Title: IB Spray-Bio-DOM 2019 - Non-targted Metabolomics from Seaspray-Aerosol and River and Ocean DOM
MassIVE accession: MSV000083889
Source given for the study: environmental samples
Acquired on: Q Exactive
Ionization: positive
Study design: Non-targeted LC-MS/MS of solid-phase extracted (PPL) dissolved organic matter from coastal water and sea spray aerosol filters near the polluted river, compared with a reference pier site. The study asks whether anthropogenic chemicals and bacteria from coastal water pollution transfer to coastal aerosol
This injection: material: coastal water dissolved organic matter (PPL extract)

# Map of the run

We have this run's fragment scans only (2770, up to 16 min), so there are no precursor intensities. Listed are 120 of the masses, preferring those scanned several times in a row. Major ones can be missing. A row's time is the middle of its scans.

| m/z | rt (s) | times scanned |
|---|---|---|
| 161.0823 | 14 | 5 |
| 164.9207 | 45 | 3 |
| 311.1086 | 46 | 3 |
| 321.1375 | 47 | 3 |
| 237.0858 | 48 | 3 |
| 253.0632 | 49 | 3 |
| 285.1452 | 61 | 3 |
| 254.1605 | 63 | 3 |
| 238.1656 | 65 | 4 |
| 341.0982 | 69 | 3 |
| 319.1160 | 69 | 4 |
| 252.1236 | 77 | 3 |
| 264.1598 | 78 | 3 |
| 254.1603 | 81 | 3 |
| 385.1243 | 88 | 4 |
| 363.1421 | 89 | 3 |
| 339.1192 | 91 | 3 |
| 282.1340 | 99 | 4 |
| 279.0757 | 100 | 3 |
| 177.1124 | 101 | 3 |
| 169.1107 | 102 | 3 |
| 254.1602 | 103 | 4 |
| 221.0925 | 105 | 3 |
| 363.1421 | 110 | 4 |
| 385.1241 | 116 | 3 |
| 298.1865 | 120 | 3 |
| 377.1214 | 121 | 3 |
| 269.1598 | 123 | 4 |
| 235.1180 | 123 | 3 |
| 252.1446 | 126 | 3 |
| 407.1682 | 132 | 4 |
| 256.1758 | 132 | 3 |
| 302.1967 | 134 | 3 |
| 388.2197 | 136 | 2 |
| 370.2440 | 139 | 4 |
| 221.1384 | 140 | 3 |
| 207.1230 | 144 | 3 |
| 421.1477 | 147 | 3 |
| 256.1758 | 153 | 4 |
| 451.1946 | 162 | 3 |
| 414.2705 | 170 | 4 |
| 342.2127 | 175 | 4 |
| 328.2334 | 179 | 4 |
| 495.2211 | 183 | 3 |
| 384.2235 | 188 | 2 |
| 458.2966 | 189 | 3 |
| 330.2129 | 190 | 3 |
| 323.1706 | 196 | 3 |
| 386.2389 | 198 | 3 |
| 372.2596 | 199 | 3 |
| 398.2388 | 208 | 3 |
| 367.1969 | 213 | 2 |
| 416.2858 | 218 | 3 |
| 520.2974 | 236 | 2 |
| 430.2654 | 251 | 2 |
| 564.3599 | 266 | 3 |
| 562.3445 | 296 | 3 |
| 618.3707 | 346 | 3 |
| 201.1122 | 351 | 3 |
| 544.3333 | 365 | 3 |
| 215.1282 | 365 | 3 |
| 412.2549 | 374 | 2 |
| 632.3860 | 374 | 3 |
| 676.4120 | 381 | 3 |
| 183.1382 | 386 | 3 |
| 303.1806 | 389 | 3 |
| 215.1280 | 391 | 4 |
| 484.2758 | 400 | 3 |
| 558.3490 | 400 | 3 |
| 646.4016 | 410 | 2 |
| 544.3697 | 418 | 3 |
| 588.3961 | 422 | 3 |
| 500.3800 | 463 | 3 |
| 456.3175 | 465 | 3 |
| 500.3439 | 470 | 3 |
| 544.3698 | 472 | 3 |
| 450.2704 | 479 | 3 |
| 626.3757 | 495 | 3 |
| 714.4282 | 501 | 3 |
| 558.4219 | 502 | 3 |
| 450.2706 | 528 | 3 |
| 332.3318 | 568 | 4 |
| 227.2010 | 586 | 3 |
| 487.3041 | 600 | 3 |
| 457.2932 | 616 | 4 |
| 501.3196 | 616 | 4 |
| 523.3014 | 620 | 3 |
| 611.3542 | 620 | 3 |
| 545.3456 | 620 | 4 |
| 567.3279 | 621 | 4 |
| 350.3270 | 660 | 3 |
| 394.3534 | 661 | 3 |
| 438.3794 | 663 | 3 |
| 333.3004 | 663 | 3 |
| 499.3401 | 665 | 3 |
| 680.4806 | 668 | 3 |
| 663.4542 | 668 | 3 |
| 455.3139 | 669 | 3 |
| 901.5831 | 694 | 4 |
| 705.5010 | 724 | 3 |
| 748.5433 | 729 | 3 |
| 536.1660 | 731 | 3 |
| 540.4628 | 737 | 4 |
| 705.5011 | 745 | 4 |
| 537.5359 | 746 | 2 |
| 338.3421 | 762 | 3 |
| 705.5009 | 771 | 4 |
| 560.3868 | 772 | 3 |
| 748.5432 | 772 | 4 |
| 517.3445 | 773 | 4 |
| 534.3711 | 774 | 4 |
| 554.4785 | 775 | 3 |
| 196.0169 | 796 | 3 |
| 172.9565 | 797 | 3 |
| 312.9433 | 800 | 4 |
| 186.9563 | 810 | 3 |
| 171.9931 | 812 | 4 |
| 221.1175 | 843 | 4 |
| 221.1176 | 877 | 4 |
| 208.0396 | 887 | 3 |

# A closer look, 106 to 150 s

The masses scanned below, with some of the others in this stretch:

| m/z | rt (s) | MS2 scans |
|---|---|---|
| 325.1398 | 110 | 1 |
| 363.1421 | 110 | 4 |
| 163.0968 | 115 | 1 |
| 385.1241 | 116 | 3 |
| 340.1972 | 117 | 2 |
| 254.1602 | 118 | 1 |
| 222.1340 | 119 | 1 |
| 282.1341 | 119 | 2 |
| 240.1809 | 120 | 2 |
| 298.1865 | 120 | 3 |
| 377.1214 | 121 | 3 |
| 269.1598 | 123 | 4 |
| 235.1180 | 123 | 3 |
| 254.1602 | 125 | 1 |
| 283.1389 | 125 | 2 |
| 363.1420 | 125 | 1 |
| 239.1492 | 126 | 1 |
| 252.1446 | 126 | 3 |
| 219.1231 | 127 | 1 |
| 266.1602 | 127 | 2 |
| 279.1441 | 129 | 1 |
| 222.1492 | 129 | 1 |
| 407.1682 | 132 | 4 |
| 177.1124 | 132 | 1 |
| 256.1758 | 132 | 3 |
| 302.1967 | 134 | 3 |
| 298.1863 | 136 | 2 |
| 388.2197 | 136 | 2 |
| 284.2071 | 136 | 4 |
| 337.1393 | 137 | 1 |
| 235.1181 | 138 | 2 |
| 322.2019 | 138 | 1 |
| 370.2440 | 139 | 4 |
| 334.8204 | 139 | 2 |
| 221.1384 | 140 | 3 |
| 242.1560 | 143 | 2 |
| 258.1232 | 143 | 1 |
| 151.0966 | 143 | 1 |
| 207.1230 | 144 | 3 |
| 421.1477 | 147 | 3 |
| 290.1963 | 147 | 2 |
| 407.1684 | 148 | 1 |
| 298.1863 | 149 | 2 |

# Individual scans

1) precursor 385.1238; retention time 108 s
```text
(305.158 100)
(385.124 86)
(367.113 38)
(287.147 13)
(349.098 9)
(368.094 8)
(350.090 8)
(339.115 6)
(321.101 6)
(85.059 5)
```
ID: Tentatively hexaethylene glycol monophosphate, O=P(O)(O)OCCOCCOCCOCCOCCOCCO (C12H27O10P, [M+Na]+). Class: Organic phosphoric acids and derivatives. Another ion of the same compound would help confirm this.
Peak assignments:
287.147 C12H24NaO6+ (loss of H3PO4)
305.158 C12H26NaO7+ (loss of HPO3)
367.113 C12H25NaO9P+ (loss of H2O)
385.124 precursor

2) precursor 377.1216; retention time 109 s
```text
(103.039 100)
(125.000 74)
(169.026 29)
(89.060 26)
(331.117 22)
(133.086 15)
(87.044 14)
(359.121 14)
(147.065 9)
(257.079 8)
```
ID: C12H26O11P+; most likely C12H25O11P as [M+H]+. No structure assigned. Class: Organic phosphoric acids and derivatives.
Structure candidates for C12H25O11P [M+H]+, most likely first:
O=C(O)COCCOCCOCCOCCOCCOP(=O)(O)O (in silico), p=0.18
other, p=0.82
Peak assignments:
87.044 C4H7O2+
89.060 C4H9O2+
103.039 C4H7O3+
125.000 C2H6O4P+
147.065 C6H11O4+
169.026 C4H10O5P+
257.079 C8H18O7P+ (loss of C4H8O4)

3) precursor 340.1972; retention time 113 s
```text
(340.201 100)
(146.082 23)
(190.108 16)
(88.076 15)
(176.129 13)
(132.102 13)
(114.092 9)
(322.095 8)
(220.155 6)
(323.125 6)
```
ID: Ranked ion formulas (unconfirmed): C14H30NO8+ 0.68. Under C14H30NO8+: fragment formulas: 220.155 C10H22NO4+, 190.108 C8H16NO4+, 176.129 C8H18NO3+, 146.082 C6H12NO3+, 132.102 C6H14NO2+, 114.092 C6H12NO+, 88.076 C4H10NO+.

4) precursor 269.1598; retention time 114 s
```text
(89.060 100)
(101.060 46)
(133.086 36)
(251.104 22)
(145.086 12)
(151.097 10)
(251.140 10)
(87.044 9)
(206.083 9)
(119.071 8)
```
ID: Small ions: 151.097 C6H15O4+, 89.060 C4H9O2+. Possible markers: 89.060 (polyethylene glycol unit). Ranked ion formulas (unconfirmed): C11H25O7+ 0.47.

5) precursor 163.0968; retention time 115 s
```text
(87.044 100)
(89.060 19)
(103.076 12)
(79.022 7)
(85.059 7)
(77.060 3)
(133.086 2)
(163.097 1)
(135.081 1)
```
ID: The ion is C7H15O4+.
Peak assignments:
87.044 C4H7O2+ (loss of C3H8O2)
89.060 C4H9O2+ (loss of C3H6O2)
103.076 C5H11O2+ (loss of C2H4O2)
163.097 precursor

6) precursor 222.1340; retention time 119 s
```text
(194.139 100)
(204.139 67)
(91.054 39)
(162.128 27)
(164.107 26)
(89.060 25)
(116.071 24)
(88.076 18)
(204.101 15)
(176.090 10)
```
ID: C9H20NO5+; most likely C9H19NO5 as [M+H]+. No structure assigned. Class: Carboxylic acids and derivatives.
Structure candidates for C9H19NO5 [M+H]+, most likely first:
N-[2-[2-[2-(2-hydroxyethoxy)ethoxy]ethoxy]ethyl]formamide, O=CNCCOCCOCCOCCO, p=0.16
other, p=0.84
Peak assignments:
88.076 C4H10NO+ (loss of C5H10O4)
89.060 C4H9O2+ (loss of C5H11NO3)
91.054 C7H7+
116.071 C5H10NO2+ (loss of C4H10O3)
194.139 C8H20NO4+ (loss of CO)

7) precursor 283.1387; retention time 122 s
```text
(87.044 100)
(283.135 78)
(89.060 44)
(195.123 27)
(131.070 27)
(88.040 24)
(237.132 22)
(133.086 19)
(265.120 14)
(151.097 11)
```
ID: C11H23O8+; most likely C11H22O8 as [M+H]+. No structure assigned.
Peak assignments:
87.044 C4H7O2+ (loss of C7H16O6)
89.060 C4H9O2+ (loss of C7H14O6)
131.070 C6H11O3+ (loss of C5H12O5)
151.097 C6H15O4+ (loss of C5H8O4)
195.123 C8H19O5+ (loss of C3H4O3)

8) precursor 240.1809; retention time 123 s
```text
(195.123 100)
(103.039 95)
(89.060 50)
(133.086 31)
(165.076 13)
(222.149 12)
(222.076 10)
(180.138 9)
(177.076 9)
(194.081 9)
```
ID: C10H26NO5+; most likely C10H22O5 as [M+NH4]+. No structure assigned.
Peak assignments:
89.060 C4H9O2+
103.039 C4H7O3+
195.123 C8H19O5+ (loss of C2H7N)

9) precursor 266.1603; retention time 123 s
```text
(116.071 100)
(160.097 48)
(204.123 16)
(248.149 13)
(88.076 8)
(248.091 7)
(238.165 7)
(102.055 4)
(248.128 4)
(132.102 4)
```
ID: C11H24NO6+; most likely C11H23NO6 as [M+H]+. No structure assigned.
Peak assignments:
88.076 C4H10NO+ (loss of C7H14O5)
102.055 C4H8NO2+ (loss of C7H16O4)
116.071 C5H10NO2+ (loss of C6H14O4)
160.097 C7H14NO3+ (loss of C4H10O3)
204.123 C9H18NO4+ (loss of C2H6O2)
238.165 C10H24NO5+ (loss of CO)
248.149 C11H22NO5+ (loss of H2O)

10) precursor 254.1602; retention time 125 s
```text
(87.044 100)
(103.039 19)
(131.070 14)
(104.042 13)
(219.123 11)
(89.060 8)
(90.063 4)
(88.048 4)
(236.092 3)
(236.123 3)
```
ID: C10H24NO6+; most likely C10H20O6 as [M+NH4]+. No structure assigned.
Structure candidates for C10H20O6 [M+NH4]+, most likely first:
1,4,7,10,13-pentaoxacyclopentadecan-2-ol, OC1COCCOCCOCCOCCO1, p=0.05
methyl 3-[2-[2-(2-hydroxyethoxy)ethoxy]ethoxy]propanoate, COC(=O)CCOCCOCCOCCO, p=0.03
2-[2-[2-(2-hydroxyethoxy)ethoxy]ethoxy]ethyl acetate, CC(=O)OCCOCCOCCOCCO (in silico), p=0.03
other, p=0.89
Peak assignments:
87.044 C4H7O2+
89.060 C4H9O2+ (loss of C6H15NO4)
103.039 C4H7O3+
131.070 C6H11O3+
219.123 C10H19O5+ (loss of H2O + NH3)

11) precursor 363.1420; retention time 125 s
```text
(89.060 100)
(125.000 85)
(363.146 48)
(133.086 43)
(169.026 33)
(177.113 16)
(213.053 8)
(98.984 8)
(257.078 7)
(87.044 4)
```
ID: Tentatively hexaethylene glycol monophosphate, O=P(O)(O)OCCOCCOCCOCCOCCOCCO (C12H27O10P, [M+H]+). Class: Organic phosphoric acids and derivatives.
Structure candidates for C12H27O10P [M+H]+, most likely first:
hexaethylene glycol monophosphate, O=P(O)(O)OCCOCCOCCOCCOCCOCCO, p=0.65
bis[2-[2-(2-hydroxyethoxy)ethoxy]ethyl] hydrogen phosphate, O=P(O)(OCCOCCOCCO)OCCOCCOCCO, p=0.11
other, p=0.24
Peak assignments:
89.060 C4H9O2+
98.984 H4O4P+
125.000 C2H6O4P+
169.026 C4H10O5P+ (loss of C8H18O5)
213.053 C6H14O6P+ (loss of C6H14O4)
257.078 C8H18O7P+ (loss of C4H10O3)
363.146 precursor

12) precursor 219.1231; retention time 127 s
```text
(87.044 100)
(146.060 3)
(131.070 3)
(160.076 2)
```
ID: Comes out with scan 10, and the two masses fit one molecule, C10H20O6, as [M+NH4]+ there and [M+H-H2O]+ here. So this ion is probably C10H19O5+.
Peak assignments:
87.044 C4H7O2+ (loss of C6H12O3)

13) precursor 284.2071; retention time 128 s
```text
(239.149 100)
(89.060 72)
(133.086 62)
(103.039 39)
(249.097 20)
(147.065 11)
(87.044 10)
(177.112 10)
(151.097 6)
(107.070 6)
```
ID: C12H30NO6+; most likely C12H26O6 as [M+NH4]+. No structure assigned.
Peak assignments:
87.044 C4H7O2+
89.060 C4H9O2+
103.039 C4H7O3+
107.070 C4H11O3+ (loss of C8H19NO3)
147.065 C6H11O4+
151.097 C6H15O4+ (loss of C6H15NO2)
239.149 C10H23O6+ (loss of C2H7N)

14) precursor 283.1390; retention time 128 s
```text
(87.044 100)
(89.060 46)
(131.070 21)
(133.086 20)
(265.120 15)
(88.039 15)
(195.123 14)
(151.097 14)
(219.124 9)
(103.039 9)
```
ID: C11H23O8+; most likely C11H22O8 as [M+H]+. No structure assigned.
Peak assignments:
87.044 C4H7O2+ (loss of C7H16O6)
89.060 C4H9O2+ (loss of C7H14O6)
103.039 C4H7O3+ (loss of C7H16O5)
131.070 C6H11O3+ (loss of C5H12O5)
151.097 C6H15O4+ (loss of C5H8O4)
195.123 C8H19O5+ (loss of C3H4O3)
219.124 C10H19O5+ (loss of CH2O2 + H2O)

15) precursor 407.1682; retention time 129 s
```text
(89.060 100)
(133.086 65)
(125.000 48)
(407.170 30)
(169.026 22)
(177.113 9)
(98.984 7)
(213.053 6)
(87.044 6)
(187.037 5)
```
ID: C14H32O11P+; most likely C14H31O11P as [M+H]+. No structure assigned. Class: Organic phosphoric acids and derivatives.
Structure candidates for C14H31O11P [M+H]+, most likely first:
O=P(O)(O)OCCOCCOCCOCCOCCOCCOCCO (in silico), p=0.20
other, p=0.80
Peak assignments:
87.044 C4H7O2+
89.060 C4H9O2+
98.984 H4O4P+
125.000 C2H6O4P+
169.026 C4H10O5P+
187.037 C4H12O6P+
213.053 C6H14O6P+ (loss of C8H18O5)
407.170 precursor

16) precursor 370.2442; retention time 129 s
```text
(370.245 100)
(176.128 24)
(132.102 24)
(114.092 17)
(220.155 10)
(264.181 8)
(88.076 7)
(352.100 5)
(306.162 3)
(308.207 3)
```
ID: The ion is C16H36NO8+.
Peak assignments:
88.076 C4H10NO+
114.092 C6H12NO+
132.102 C6H14NO2+
176.128 C8H18NO3+ (loss of C8H18O5)
220.155 C10H22NO4+ (loss of C6H14O4)
264.181 C12H26NO5+ (loss of C4H10O3)
308.207 C14H30NO6+ (loss of C2H6O2)
370.245 precursor

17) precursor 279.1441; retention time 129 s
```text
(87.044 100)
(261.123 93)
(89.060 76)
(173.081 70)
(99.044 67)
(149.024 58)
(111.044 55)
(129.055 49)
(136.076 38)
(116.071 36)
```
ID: Small ions: 173.081 C8H13O4+, 136.076 C8H10NO+, 129.055 C6H9O3+, 116.071 C5H10NO2+, 99.044 C5H7O2+, 89.060 C4H9O2+, 87.044 C4H7O2+. Possible markers: 136.076 (tyrosine immonium), 89.060 (polyethylene glycol unit).

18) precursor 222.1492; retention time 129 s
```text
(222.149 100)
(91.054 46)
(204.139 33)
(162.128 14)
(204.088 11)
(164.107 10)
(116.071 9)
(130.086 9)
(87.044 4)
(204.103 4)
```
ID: The ion is C13H20NO2+. A better scan would help confirm this.
Peak assignments:
87.044 C4H7O2+ (loss of C9H13N)
91.054 C7H7+ (loss of C6H13NO2)
116.071 C5H10NO2+ (loss of C8H10)
130.086 C6H12NO2+ (loss of C7H8)
162.128 C11H16N+ (loss of C2H4O2)
164.107 C10H14NO+ (loss of C3H6O)
204.139 C13H18NO+ (loss of H2O)
222.149 precursor

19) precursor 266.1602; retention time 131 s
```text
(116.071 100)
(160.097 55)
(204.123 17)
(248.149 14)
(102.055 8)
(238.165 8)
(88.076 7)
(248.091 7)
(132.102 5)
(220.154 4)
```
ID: C11H24NO6+; most likely C11H23NO6 as [M+H]+. No structure assigned.
Peak assignments:
88.076 C4H10NO+ (loss of C7H14O5)
102.055 C4H8NO2+ (loss of C7H16O4)
116.071 C5H10NO2+ (loss of C6H14O4)
132.102 C6H14NO2+ (loss of C5H10O4)
160.097 C7H14NO3+ (loss of C4H10O3)
204.123 C9H18NO4+ (loss of C2H6O2)
220.154 C10H22NO4+ (loss of CH2O2)
238.165 C10H24NO5+ (loss of CO)
248.149 C11H22NO5+ (loss of H2O)

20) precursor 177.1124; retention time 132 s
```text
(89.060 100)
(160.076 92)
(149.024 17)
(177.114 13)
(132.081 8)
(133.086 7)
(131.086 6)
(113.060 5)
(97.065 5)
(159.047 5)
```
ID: The ion is C8H17O4+.

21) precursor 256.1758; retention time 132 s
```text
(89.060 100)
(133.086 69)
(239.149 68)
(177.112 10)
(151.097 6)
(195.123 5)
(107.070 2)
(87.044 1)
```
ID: [M+NH4]+ of C10H22O6: pentaethylene glycol, OCCOCCOCCOCCOCCO. Class: Organooxygen compounds.
Structure candidates for C10H22O6 [M+NH4]+, most likely first:
pentaethylene glycol, OCCOCCOCCOCCOCCO, p=0.91
other, p=0.09
Peak assignments:
89.060 C4H9O2+ (*CCOCCO)
151.097 C6H15O4+ (*OCCOCCOCCO)
195.123 C8H19O5+ (*OCCOCCOCCOCCO)
239.149 C10H23O6+ (loss of NH3)

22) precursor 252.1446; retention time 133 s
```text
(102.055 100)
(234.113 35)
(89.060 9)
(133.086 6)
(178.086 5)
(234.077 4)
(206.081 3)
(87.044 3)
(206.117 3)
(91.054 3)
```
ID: C10H22NO6+; most likely C10H21NO6 as [M+H]+. No structure assigned. Class: Carboxylic acids and derivatives.
Structure candidates for C10H21NO6 [M+H]+, most likely first:
2-[2-[2-(2-hydroxyethoxy)ethoxy]ethoxy]ethyl 2-aminoacetate, NCC(=O)OCCOCCOCCOCCO, p=0.13
other, p=0.87
Peak assignments:
89.060 C4H9O2+ (loss of C6H13NO4)
102.055 C4H8NO2+ (loss of C6H14O4)

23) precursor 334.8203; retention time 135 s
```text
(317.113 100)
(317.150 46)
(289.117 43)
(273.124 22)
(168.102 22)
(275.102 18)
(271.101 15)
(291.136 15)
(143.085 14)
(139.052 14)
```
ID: Unknown.

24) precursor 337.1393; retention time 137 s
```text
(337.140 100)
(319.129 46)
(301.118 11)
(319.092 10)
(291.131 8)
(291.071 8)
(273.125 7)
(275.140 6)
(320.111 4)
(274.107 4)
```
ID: Best ion formula, uncertain: C16H21N2O6+.
Peak assignments:
273.125 C15H17N2O3+ (loss of CH2O2 + H2O)
274.107 C15H16NO4+ (loss of CH5NO2)
275.140 C15H19N2O3+ (loss of CH2O3)
319.129 C16H19N2O5+ (loss of H2O)
337.140 precursor

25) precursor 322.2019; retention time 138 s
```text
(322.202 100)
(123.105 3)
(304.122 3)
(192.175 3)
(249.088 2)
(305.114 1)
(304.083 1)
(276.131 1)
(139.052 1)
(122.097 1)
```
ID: Best ion formula, uncertain: C18H28NO4+. A better scan would help confirm this.

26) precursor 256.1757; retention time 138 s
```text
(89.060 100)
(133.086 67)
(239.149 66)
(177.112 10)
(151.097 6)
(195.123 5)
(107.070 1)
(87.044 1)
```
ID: [M+NH4]+ of C10H22O6: pentaethylene glycol, OCCOCCOCCOCCOCCO. Class: Organooxygen compounds.
Structure candidates for C10H22O6 [M+NH4]+, most likely first:
pentaethylene glycol, OCCOCCOCCOCCOCCO, p=0.91
other, p=0.09
Peak assignments:
89.060 C4H9O2+ (*CCOCCO)
151.097 C6H15O4+ (*OCCOCCOCCO)
195.123 C8H19O5+ (*OCCOCCOCCOCCO)
239.149 C10H23O6+ (loss of NH3)

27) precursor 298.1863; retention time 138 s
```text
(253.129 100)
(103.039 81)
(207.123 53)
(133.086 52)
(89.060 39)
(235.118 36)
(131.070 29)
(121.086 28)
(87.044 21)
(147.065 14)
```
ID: C12H28NO7+; most likely C12H24O7 as [M+NH4]+. No structure assigned. Class: Carboxylic acids and derivatives.
Structure candidates for C12H24O7 [M+NH4]+, most likely first:
CCOC(=O)COCCOCCOCCOCCO, p=0.48
other, p=0.52
Peak assignments:
87.044 C4H7O2+
89.060 C4H9O2+
103.039 C4H7O3+
121.086 C5H13O3+ (loss of C7H15NO4)
131.070 C6H11O3+
147.065 C6H11O4+
207.123 C9H19O5+ (loss of C3H9NO2)
235.118 C10H19O6+
253.129 C10H21O7+ (loss of C2H7N)

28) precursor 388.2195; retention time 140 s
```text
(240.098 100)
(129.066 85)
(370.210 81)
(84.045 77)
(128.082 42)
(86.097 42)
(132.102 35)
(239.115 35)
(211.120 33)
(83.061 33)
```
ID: C16H30N5O6+; most likely C16H29N5O6 as [M+H]+. No structure assigned.
Structure candidates for C16H29N5O6 [M+H]+, most likely first:
Gln-Gln-Leu, CC(C)CC(NC(=O)C(CCC(N)=O)NC(=O)C(N)CCC(N)=O)C(=O)O, p=0.28
Gln-Gln-Ile, CCC(C)C(NC(=O)C(CCC(N)=O)NC(=O)C(N)CCC(N)=O)C(=O)O, p=0.15
other, p=0.57
Peak assignments:
83.061 C4H7N2+
84.045 C4H6NO+
86.097 C5H12N+
128.082 C5H10N3O+
129.066 C5H9N2O2+
132.102 C6H14NO2+
211.120 C9H15N4O2+ (loss of C7H15NO4)
239.115 C10H15N4O3+ (loss of C6H15NO3)
240.098 C10H14N3O4+ (loss of C6H16N2O2)
370.210 C16H28N5O5+ (loss of H2O)

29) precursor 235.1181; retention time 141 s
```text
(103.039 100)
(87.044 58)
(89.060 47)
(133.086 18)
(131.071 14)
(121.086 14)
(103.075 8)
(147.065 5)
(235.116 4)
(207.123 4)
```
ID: The ion is C10H19O6+.
Peak assignments:
87.044 C4H7O2+ (loss of C6H12O4)
89.060 C4H9O2+ (loss of C6H10O4)
103.039 C4H7O3+ (loss of C6H12O3)
103.075 C5H11O2+ (loss of C5H8O4)
121.086 C5H13O3+ (loss of C5H6O3)
131.071 C6H11O3+ (loss of C4H8O3)
147.065 C6H11O4+ (loss of C4H8O2)
235.116 precursor

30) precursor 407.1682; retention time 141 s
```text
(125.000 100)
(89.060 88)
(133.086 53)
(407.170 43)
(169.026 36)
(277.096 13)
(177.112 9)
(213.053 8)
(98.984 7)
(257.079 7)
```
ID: C14H32O11P+; most likely C14H31O11P as [M+H]+. No structure assigned. Class: Organic phosphoric acids and derivatives.
Structure candidates for C14H31O11P [M+H]+, most likely first:
O=P(O)(O)OCCOCCOCCOCCOCCOCCOCCO (in silico), p=0.20
other, p=0.80
Peak assignments:
89.060 C4H9O2+
98.984 H4O4P+
125.000 C2H6O4P+
169.026 C4H10O5P+
213.053 C6H14O6P+ (loss of C8H18O5)
257.079 C8H18O7P+ (loss of C6H14O4)
407.170 precursor

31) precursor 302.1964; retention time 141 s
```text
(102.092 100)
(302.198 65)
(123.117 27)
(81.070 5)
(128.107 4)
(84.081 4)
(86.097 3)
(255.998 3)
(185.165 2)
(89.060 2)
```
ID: Tentatively CC1(C)CC(OC(=O)CCC(=O)O)CC(C)(C)N1CCO (C15H27NO5, [M+H]+).
Structure candidates for C15H27NO5 [M+H]+, most likely first:
CC1(C)CC(OC(=O)CCC(=O)O)CC(C)(C)N1CCO, p=0.54
CC1(C)CC(O)CC(C)(C)N1CCOC(=O)CCC(=O)O, p=0.07
CCON1C(C)(C)CC(OC(=O)CCC(=O)O)CC1(C)C, p=0.03
other, p=0.36
Peak assignments:
81.070 C6H9+
102.092 C5H12NO+
123.117 C9H15+ (loss of C6H13NO5)
302.198 precursor

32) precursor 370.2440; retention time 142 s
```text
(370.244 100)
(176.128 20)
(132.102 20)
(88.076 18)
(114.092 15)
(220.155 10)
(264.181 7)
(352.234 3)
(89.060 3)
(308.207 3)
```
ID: The ion is C16H36NO8+.
Peak assignments:
88.076 C4H10NO+
89.060 C4H9O2+
114.092 C6H12NO+
132.102 C6H14NO2+
176.128 C8H18NO3+ (loss of C8H18O5)
220.155 C10H22NO4+ (loss of C6H14O4)
264.181 C12H26NO5+ (loss of C4H10O3)
308.207 C14H30NO6+ (loss of C2H6O2)
352.234 C16H34NO7+ (loss of H2O)
370.244 precursor

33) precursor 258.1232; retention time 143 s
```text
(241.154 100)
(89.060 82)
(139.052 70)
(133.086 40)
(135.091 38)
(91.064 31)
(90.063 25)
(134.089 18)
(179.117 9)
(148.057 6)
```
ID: Small ions: 89.060 C4H9O2+. Possible markers: 89.060 (polyethylene glycol unit).

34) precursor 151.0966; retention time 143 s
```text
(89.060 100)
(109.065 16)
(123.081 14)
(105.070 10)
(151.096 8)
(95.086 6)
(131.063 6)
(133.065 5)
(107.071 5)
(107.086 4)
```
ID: Likely Triethylene glycol, OCCOCCOCCO (C6H14O4, [M+H]+). Class: Organooxygen compounds.
Structure candidates for C6H14O4 [M+H]+, most likely first:
Triethylene glycol, OCCOCCOCCO, p=0.78
other, p=0.22
Peak assignments:
89.060 C4H9O2+ (*CCOCCO)
107.071 C4H11O3+ (loss of C2H4O)
151.096 precursor

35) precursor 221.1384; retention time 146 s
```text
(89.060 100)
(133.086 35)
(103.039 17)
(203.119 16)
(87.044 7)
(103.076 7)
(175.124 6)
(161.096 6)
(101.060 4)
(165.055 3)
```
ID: C10H21O5+; most likely C10H20O5 as [M+H]+. No structure assigned.
Structure candidates for C10H20O5 [M+H]+, most likely first:
15-Crown-5, C1COCCOCCOCCOCCO1, p=0.10
other, p=0.90
Peak assignments:
87.044 C4H7O2+ (loss of C6H14O3)
89.060 C4H9O2+ (loss of C6H12O3)
103.039 C4H7O3+ (loss of C6H14O2)
103.076 C5H11O2+ (loss of C5H10O3)

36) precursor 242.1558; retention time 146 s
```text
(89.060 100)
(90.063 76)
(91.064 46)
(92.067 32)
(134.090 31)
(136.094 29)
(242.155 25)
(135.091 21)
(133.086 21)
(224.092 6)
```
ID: Unassigned.

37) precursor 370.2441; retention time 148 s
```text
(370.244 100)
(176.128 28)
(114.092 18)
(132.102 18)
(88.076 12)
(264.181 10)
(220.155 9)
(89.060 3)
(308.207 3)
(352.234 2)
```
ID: The ion is C16H36NO8+.
Peak assignments:
88.076 C4H10NO+
89.060 C4H9O2+
114.092 C6H12NO+
132.102 C6H14NO2+
176.128 C8H18NO3+ (loss of C8H18O5)
220.155 C10H22NO4+ (loss of C6H14O4)
264.181 C12H26NO5+ (loss of C4H10O3)
308.207 C14H30NO6+ (loss of C2H6O2)
352.234 C16H34NO7+ (loss of H2O)
370.244 precursor

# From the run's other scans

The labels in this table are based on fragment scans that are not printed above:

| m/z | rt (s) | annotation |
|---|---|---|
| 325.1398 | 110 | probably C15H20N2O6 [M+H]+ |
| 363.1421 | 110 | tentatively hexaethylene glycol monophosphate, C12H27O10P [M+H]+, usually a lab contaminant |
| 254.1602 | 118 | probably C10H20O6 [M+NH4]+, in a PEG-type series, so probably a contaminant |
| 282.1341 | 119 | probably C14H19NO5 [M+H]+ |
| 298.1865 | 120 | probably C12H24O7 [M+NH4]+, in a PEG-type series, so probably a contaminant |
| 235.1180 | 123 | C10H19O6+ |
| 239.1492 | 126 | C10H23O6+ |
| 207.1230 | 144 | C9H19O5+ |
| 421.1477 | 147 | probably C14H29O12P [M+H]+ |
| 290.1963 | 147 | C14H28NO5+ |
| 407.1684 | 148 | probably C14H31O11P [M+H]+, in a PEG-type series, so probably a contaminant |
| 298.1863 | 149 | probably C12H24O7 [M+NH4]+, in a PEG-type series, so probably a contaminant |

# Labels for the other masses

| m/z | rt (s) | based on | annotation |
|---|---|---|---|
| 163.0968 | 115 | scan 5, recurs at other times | C7H15O4+ (perhaps background, or a peak's tail) |
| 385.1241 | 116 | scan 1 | tentatively hexaethylene glycol monophosphate, C12H27O10P [M+Na]+, usually a lab contaminant |
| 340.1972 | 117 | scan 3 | unassigned |
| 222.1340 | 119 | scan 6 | probably C9H19NO5 [M+H]+ |
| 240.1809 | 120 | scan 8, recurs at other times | probably C10H22O5 [M+NH4]+ (perhaps background, or a peak's tail) |
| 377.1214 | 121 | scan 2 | probably C12H25O11P [M+H]+ |
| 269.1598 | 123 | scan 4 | unassigned |
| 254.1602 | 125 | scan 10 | probably C10H20O6 [M+NH4]+, in a PEG-type series, so probably a contaminant |
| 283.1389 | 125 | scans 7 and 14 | probably C11H22O8 [M+H]+ |
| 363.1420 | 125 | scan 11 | tentatively hexaethylene glycol monophosphate, C12H27O10P [M+H]+, usually a lab contaminant |
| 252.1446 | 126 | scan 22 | probably C10H21NO6 [M+H]+ |
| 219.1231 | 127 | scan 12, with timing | probably [M+H-H2O]+ of the molecule that gives 254.1602 (C10H20O6), in a PEG-type series, so probably a contaminant |
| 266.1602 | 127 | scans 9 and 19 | probably C11H23NO6 [M+H]+ |
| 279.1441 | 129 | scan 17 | unassigned |
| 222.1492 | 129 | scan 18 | probably C13H20NO2+ |
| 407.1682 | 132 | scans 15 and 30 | probably C14H31O11P [M+H]+, in a PEG-type series, so probably a contaminant |
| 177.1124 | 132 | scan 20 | probably C8H17O4+ |
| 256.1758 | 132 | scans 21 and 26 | pentaethylene glycol, C10H22O6 [M+NH4]+, usually a lab contaminant |
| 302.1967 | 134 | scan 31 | tentatively CC1(C)CC(OC(=O)CCC(=O)O)CC(C)(C)N1CCO, C15H27NO5 [M+H]+, usually a lab contaminant |
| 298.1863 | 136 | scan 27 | probably C12H24O7 [M+NH4]+, in a PEG-type series, so probably a contaminant |
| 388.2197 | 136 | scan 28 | probably C16H29N5O6 [M+H]+ |
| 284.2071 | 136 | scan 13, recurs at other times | probably C12H26O6 [M+NH4]+ (perhaps background, or a peak's tail) |
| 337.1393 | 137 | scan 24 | tentatively C16H21N2O6+ |
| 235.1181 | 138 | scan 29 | C10H19O6+ |
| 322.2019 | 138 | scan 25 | tentatively C18H28NO4+ |
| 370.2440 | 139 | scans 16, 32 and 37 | C16H36NO8+, in a PEG-type series, so probably a contaminant |
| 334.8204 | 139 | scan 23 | unassigned |
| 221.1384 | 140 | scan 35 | probably C10H20O5 [M+H]+ |
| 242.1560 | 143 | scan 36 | unassigned |
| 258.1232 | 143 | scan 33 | unassigned |
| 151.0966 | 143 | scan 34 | likely Triethylene glycol, C6H14O4 [M+H]+, usually a lab contaminant |

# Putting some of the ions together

- At 125 s, 2 masses probably come from one molecule, C10H20O6, in a PEG-type series, so probably a contaminant: 254.1602 [M+NH4]+ and 219.1231 [M+H-H2O]+.